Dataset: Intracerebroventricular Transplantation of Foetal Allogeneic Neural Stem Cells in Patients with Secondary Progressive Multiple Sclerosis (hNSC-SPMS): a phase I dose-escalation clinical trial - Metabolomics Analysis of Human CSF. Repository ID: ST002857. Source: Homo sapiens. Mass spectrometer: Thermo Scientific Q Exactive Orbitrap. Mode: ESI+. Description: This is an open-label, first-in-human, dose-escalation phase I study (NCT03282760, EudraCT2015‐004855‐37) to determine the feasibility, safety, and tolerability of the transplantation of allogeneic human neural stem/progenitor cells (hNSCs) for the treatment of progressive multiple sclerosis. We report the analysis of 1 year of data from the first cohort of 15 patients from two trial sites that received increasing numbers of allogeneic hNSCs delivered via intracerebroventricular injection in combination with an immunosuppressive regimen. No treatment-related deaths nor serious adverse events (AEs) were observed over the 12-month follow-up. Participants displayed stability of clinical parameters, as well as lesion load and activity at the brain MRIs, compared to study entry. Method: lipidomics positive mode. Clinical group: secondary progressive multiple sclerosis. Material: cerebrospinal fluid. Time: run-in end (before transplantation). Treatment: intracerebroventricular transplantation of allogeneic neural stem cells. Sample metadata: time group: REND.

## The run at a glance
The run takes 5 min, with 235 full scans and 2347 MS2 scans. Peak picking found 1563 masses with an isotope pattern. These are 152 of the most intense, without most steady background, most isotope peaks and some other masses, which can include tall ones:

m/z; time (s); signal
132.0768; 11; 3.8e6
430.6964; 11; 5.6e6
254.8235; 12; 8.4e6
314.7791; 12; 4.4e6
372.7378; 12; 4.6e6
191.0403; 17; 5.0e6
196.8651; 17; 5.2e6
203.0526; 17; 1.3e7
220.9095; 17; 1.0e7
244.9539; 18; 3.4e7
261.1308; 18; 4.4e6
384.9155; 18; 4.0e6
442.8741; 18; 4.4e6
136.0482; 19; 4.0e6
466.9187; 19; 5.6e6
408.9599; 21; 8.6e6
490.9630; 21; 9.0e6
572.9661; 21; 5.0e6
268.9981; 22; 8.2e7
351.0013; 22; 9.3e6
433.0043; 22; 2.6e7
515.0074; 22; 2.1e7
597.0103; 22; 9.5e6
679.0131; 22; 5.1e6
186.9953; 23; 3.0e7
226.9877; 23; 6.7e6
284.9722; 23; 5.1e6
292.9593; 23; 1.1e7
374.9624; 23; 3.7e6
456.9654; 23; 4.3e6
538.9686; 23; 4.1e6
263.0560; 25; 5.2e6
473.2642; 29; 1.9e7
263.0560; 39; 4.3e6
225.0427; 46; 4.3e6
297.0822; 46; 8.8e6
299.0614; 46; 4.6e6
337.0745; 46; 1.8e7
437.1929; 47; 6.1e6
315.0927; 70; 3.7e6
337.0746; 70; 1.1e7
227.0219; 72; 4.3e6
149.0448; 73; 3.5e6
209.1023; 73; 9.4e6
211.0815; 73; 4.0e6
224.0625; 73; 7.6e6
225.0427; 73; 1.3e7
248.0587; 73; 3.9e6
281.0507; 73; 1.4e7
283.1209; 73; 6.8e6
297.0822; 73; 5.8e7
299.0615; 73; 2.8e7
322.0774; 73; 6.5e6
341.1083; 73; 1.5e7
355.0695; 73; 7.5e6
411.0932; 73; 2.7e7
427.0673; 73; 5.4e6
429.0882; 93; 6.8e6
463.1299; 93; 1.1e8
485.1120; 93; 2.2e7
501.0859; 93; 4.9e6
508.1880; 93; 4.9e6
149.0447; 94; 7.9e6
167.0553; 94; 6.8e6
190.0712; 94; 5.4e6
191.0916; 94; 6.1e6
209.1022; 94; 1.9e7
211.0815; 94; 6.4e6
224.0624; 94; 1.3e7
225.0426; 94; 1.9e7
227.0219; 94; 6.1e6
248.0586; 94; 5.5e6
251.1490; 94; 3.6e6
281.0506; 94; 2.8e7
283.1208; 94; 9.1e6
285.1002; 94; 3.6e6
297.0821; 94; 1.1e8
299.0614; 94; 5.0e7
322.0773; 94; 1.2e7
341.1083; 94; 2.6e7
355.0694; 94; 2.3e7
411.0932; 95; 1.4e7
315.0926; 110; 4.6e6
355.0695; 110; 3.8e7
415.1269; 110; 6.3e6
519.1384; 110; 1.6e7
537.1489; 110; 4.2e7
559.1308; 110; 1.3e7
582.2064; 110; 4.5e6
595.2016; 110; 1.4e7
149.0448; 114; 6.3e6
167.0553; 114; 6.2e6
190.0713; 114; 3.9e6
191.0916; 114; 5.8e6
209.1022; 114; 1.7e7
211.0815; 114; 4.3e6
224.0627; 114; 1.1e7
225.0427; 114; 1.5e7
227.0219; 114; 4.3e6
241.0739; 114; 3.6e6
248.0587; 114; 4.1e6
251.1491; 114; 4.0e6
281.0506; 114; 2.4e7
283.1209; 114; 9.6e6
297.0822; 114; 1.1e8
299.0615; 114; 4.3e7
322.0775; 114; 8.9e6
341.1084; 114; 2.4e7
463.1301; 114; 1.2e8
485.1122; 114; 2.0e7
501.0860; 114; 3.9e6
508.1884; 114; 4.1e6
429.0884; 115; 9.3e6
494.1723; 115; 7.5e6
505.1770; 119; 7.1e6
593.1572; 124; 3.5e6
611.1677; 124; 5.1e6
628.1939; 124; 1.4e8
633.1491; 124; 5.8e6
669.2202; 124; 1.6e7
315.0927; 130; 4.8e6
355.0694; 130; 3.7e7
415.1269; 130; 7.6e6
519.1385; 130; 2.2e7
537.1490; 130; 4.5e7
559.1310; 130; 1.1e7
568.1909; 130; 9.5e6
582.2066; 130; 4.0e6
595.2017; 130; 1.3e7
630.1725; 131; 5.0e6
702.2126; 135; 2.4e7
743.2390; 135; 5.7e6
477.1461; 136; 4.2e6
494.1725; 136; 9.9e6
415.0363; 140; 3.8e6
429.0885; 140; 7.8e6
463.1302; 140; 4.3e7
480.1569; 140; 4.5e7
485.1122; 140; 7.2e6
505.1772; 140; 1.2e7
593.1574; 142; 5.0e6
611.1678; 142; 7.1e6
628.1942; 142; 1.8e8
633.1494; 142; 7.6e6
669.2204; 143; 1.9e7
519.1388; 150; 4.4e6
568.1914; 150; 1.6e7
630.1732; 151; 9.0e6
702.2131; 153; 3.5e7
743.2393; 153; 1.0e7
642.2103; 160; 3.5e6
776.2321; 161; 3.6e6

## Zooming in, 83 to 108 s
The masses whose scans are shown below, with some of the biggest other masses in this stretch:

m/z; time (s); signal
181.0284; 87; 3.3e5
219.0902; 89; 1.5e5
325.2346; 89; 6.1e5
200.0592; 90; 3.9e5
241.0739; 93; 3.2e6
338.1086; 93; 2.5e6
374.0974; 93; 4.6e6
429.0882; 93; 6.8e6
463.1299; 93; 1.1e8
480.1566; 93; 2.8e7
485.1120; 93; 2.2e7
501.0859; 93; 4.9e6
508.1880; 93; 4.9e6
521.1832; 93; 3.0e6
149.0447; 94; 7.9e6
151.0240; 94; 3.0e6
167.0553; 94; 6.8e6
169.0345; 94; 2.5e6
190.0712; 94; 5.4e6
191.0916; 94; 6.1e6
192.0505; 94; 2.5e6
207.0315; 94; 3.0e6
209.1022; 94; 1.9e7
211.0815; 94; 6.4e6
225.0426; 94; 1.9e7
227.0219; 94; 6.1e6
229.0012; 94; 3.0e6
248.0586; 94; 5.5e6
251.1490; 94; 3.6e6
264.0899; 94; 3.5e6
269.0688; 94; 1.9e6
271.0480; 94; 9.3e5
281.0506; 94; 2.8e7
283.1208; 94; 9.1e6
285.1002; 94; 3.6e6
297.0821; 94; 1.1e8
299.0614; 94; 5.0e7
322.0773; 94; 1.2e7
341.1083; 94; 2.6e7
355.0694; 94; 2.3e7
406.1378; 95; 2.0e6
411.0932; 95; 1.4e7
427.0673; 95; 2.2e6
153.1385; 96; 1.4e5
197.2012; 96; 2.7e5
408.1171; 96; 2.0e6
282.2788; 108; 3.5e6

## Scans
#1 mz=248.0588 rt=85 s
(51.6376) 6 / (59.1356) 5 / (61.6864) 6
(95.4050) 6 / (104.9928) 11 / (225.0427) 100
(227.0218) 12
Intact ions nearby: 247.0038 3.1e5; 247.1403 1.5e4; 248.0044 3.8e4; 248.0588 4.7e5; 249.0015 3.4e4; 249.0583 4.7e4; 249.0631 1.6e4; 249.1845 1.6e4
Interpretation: Likely siloxane background ion.

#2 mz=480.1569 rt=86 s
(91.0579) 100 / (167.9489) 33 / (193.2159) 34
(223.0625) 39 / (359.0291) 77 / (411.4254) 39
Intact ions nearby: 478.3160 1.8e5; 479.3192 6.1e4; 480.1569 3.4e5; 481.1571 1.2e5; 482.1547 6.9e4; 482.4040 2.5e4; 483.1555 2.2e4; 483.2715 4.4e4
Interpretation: Likely siloxane background ion.

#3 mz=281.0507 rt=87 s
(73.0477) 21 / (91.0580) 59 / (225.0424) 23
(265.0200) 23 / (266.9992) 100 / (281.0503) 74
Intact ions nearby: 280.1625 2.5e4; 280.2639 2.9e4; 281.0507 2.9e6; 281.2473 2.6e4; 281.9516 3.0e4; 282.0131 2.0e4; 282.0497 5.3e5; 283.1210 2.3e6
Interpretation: Likely siloxane background ion.

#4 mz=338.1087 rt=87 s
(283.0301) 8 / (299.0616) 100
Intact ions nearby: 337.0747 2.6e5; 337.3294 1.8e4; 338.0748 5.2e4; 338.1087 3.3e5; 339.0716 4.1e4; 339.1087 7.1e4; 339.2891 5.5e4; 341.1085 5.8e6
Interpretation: Likely siloxane background ion.

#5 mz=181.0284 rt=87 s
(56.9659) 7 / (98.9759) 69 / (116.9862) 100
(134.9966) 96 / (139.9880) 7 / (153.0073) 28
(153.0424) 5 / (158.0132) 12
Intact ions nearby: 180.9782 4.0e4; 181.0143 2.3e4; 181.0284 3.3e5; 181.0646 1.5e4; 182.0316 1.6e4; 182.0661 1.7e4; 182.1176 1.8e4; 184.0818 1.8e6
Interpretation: Probably not a sample metabolite as such: calcium adduct ion, CaC9H10Na+.

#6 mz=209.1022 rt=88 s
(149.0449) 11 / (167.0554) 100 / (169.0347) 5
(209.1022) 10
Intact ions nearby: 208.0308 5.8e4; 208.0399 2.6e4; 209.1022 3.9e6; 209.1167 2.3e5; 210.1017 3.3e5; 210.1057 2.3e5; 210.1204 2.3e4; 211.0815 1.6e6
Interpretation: Tentative composition C8H17O6+.
Annotated peaks: 209.1022: precursor | 167.0554: C5H11O6+ | 149.0449: C5H9O5+
Ranked candidates for C8H16O6 [M+H]+: propan-2-yl (2S,3R,4R)-2,3,4,5-tetrahydroxypentanoate, CC(C)OC(=O)C(O)C(O)C(O)CO 0.19 | other 0.81

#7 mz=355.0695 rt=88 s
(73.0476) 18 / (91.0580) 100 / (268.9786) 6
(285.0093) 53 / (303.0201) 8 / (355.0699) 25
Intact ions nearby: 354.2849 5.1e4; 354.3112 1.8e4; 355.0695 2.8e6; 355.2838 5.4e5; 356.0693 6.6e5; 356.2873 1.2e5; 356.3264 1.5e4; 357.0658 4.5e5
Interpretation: Likely siloxane background ion.

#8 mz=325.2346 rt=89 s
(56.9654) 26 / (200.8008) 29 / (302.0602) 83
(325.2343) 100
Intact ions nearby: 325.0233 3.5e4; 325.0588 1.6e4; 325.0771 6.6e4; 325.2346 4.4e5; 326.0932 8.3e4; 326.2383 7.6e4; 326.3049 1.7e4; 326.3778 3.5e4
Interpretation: Tentative composition C17H34NaO4+. Another ion of the same compound would help confirm this. Some main peaks are unassigned, so the spectrum may be mixed.

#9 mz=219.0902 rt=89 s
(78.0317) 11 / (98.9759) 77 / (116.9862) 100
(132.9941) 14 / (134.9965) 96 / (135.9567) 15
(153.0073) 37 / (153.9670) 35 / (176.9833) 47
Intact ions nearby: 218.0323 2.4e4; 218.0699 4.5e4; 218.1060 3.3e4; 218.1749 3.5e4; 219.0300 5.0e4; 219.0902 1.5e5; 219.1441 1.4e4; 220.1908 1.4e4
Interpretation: Probably not a sample metabolite as such: calcium adduct ion, CaC8H19O4+.

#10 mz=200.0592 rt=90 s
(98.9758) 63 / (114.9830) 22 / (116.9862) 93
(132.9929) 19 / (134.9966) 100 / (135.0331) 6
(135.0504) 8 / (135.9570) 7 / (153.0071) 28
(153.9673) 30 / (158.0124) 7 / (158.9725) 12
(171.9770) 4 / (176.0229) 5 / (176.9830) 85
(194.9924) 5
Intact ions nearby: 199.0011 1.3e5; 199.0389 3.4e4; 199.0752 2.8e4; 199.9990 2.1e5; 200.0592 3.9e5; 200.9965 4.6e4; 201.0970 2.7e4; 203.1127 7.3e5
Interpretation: Probably not a sample metabolite as such: calcium adduct ion, CaC8H13N2Na+.

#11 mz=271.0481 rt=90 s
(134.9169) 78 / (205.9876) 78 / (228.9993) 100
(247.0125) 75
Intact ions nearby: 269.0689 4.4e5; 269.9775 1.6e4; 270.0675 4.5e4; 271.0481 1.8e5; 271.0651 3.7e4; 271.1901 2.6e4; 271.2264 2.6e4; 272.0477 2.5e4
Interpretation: Tentative composition C11H12ClN2O4+. Another ion of the same compound would help confirm this.

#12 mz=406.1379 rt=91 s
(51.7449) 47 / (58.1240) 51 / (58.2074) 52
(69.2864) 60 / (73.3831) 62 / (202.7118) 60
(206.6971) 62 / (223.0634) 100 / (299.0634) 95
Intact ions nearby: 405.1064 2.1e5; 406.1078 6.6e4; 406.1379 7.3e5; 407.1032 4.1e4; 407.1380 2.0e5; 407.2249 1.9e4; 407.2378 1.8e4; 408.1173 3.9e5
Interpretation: Likely siloxane background ion.

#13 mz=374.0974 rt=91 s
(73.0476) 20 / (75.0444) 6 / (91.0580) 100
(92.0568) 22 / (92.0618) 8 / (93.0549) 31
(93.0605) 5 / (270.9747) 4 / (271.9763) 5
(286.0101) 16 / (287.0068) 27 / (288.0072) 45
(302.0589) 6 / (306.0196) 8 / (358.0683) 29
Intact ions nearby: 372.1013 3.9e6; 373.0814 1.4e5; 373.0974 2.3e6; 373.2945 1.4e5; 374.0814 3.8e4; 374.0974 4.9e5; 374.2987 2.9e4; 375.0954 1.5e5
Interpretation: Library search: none. Candidate ion formulas, none certain: C15H18F2N3O4S+ 0.75. If right, neutral C15H17F2N3O4S, [M+H]+. If C15H18F2N3O4S+: fragments: 358.0683 C14H14F2N3O4S+, 302.0589 C15H10F2N3S+, 286.0101 C10H6F2N3O3S+, 93.0549 C3H9O3+, 91.0580 C4H11S+, 75.0444 C3H7O2+.

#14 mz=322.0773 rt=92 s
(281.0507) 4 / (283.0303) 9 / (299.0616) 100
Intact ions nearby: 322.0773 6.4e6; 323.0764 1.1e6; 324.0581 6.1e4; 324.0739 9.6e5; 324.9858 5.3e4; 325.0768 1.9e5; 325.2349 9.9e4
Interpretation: Likely siloxane background ion.

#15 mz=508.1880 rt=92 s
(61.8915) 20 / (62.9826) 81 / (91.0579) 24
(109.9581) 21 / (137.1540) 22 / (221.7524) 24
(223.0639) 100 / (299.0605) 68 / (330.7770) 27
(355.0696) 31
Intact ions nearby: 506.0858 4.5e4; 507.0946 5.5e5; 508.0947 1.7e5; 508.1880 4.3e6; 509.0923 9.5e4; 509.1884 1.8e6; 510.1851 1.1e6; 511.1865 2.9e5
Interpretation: Likely siloxane background ion.

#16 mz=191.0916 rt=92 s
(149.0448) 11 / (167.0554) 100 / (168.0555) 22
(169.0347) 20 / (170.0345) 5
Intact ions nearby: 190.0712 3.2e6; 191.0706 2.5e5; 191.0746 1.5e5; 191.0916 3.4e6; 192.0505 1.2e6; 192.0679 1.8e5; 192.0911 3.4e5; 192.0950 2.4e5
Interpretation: Likely siloxane background ion.

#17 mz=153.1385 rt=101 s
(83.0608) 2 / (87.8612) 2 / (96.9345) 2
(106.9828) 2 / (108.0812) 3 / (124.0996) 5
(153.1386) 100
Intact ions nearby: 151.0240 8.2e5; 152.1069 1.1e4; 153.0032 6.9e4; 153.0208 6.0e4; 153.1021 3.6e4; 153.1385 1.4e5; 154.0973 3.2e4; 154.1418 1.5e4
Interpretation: The ion is C9H17N2+.
Annotated peaks: 153.1386: precursor | 108.0812: C7H10N+ | 83.0608: C4H7N2+

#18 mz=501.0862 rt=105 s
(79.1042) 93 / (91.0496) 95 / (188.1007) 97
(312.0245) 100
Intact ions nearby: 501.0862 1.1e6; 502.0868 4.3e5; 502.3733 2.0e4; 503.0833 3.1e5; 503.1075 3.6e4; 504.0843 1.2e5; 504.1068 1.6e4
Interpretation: The ion is C23H21F3KN2O3S+. Another ion of the same compound would help confirm this.
Annotated peaks: 91.0496: C2H7N2O2+

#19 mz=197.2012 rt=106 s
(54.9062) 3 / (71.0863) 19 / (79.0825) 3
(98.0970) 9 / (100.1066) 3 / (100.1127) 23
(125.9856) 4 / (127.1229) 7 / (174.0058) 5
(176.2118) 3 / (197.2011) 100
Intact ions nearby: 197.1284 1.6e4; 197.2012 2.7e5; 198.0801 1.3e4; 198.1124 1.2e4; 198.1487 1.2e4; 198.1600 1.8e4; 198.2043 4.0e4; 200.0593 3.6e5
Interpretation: The ion is C12H25N2+.
Annotated peaks: 197.2011: precursor | 127.1229: C7H15N2+ | 100.1127: C6H14N+ | 98.0970: C6H12N+ | 71.0863: C5H11+

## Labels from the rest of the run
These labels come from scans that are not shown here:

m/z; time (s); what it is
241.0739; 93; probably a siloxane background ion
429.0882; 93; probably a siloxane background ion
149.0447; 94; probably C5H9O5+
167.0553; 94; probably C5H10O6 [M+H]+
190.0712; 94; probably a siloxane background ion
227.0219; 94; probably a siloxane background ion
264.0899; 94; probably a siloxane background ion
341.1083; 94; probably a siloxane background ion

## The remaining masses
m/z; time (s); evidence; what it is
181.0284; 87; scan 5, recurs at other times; probably a calcium adduct ion (perhaps background, or a peak's tail)
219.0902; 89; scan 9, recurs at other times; probably a calcium adduct ion (perhaps background, or a peak's tail)
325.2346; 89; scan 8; tentatively C17H34NaO4+ (the spectrum may be mixed)
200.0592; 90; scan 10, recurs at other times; probably a calcium adduct ion (perhaps background, or a peak's tail)
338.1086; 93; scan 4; probably a siloxane background ion
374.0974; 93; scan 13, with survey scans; probably an isotope peak of 371.1008
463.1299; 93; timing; probably [M+H]+ of the molecule that gives 501.0859 (C23H21F3N2O3S)
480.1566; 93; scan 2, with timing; probably [M+NH4]+ of the molecule that gives 501.0859 (C23H21F3N2O3S)
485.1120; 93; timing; probably [M+Na]+ of the molecule that gives 501.0859 (C23H21F3N2O3S)
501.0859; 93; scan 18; probably C23H21F3KN2O3S+, which with 463.1299, 485.1120 and 480.1566 fits [M+K]+ of C23H21F3N2O3S
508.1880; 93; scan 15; probably a siloxane background ion
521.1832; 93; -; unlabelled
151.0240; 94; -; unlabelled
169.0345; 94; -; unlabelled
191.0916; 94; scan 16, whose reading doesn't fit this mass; unlabelled
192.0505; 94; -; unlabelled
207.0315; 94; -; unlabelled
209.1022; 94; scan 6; tentatively C8H17O6+
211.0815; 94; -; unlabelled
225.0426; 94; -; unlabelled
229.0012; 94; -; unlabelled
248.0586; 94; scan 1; probably a siloxane background ion
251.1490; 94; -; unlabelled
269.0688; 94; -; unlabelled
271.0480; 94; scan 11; tentatively C11H12ClN2O4+
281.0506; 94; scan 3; probably a siloxane background ion
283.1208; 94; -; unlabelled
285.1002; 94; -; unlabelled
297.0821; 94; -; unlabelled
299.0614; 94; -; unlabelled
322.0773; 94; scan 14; probably a siloxane background ion
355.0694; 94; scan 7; probably a siloxane background ion
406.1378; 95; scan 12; probably a siloxane background ion
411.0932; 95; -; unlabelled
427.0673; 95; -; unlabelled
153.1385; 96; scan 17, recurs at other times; C9H17N2+ (perhaps background, or a peak's tail)
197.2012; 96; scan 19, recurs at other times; C12H25N2+ (perhaps background, or a peak's tail)
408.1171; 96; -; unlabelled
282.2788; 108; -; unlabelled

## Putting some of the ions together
- At 93 s, 4 masses probably come from one molecule, C23H21F3N2O3S: 501.0859 [M+K]+, 463.1299 [M+H]+, 485.1120 [M+Na]+ and 480.1566 [M+NH4]+.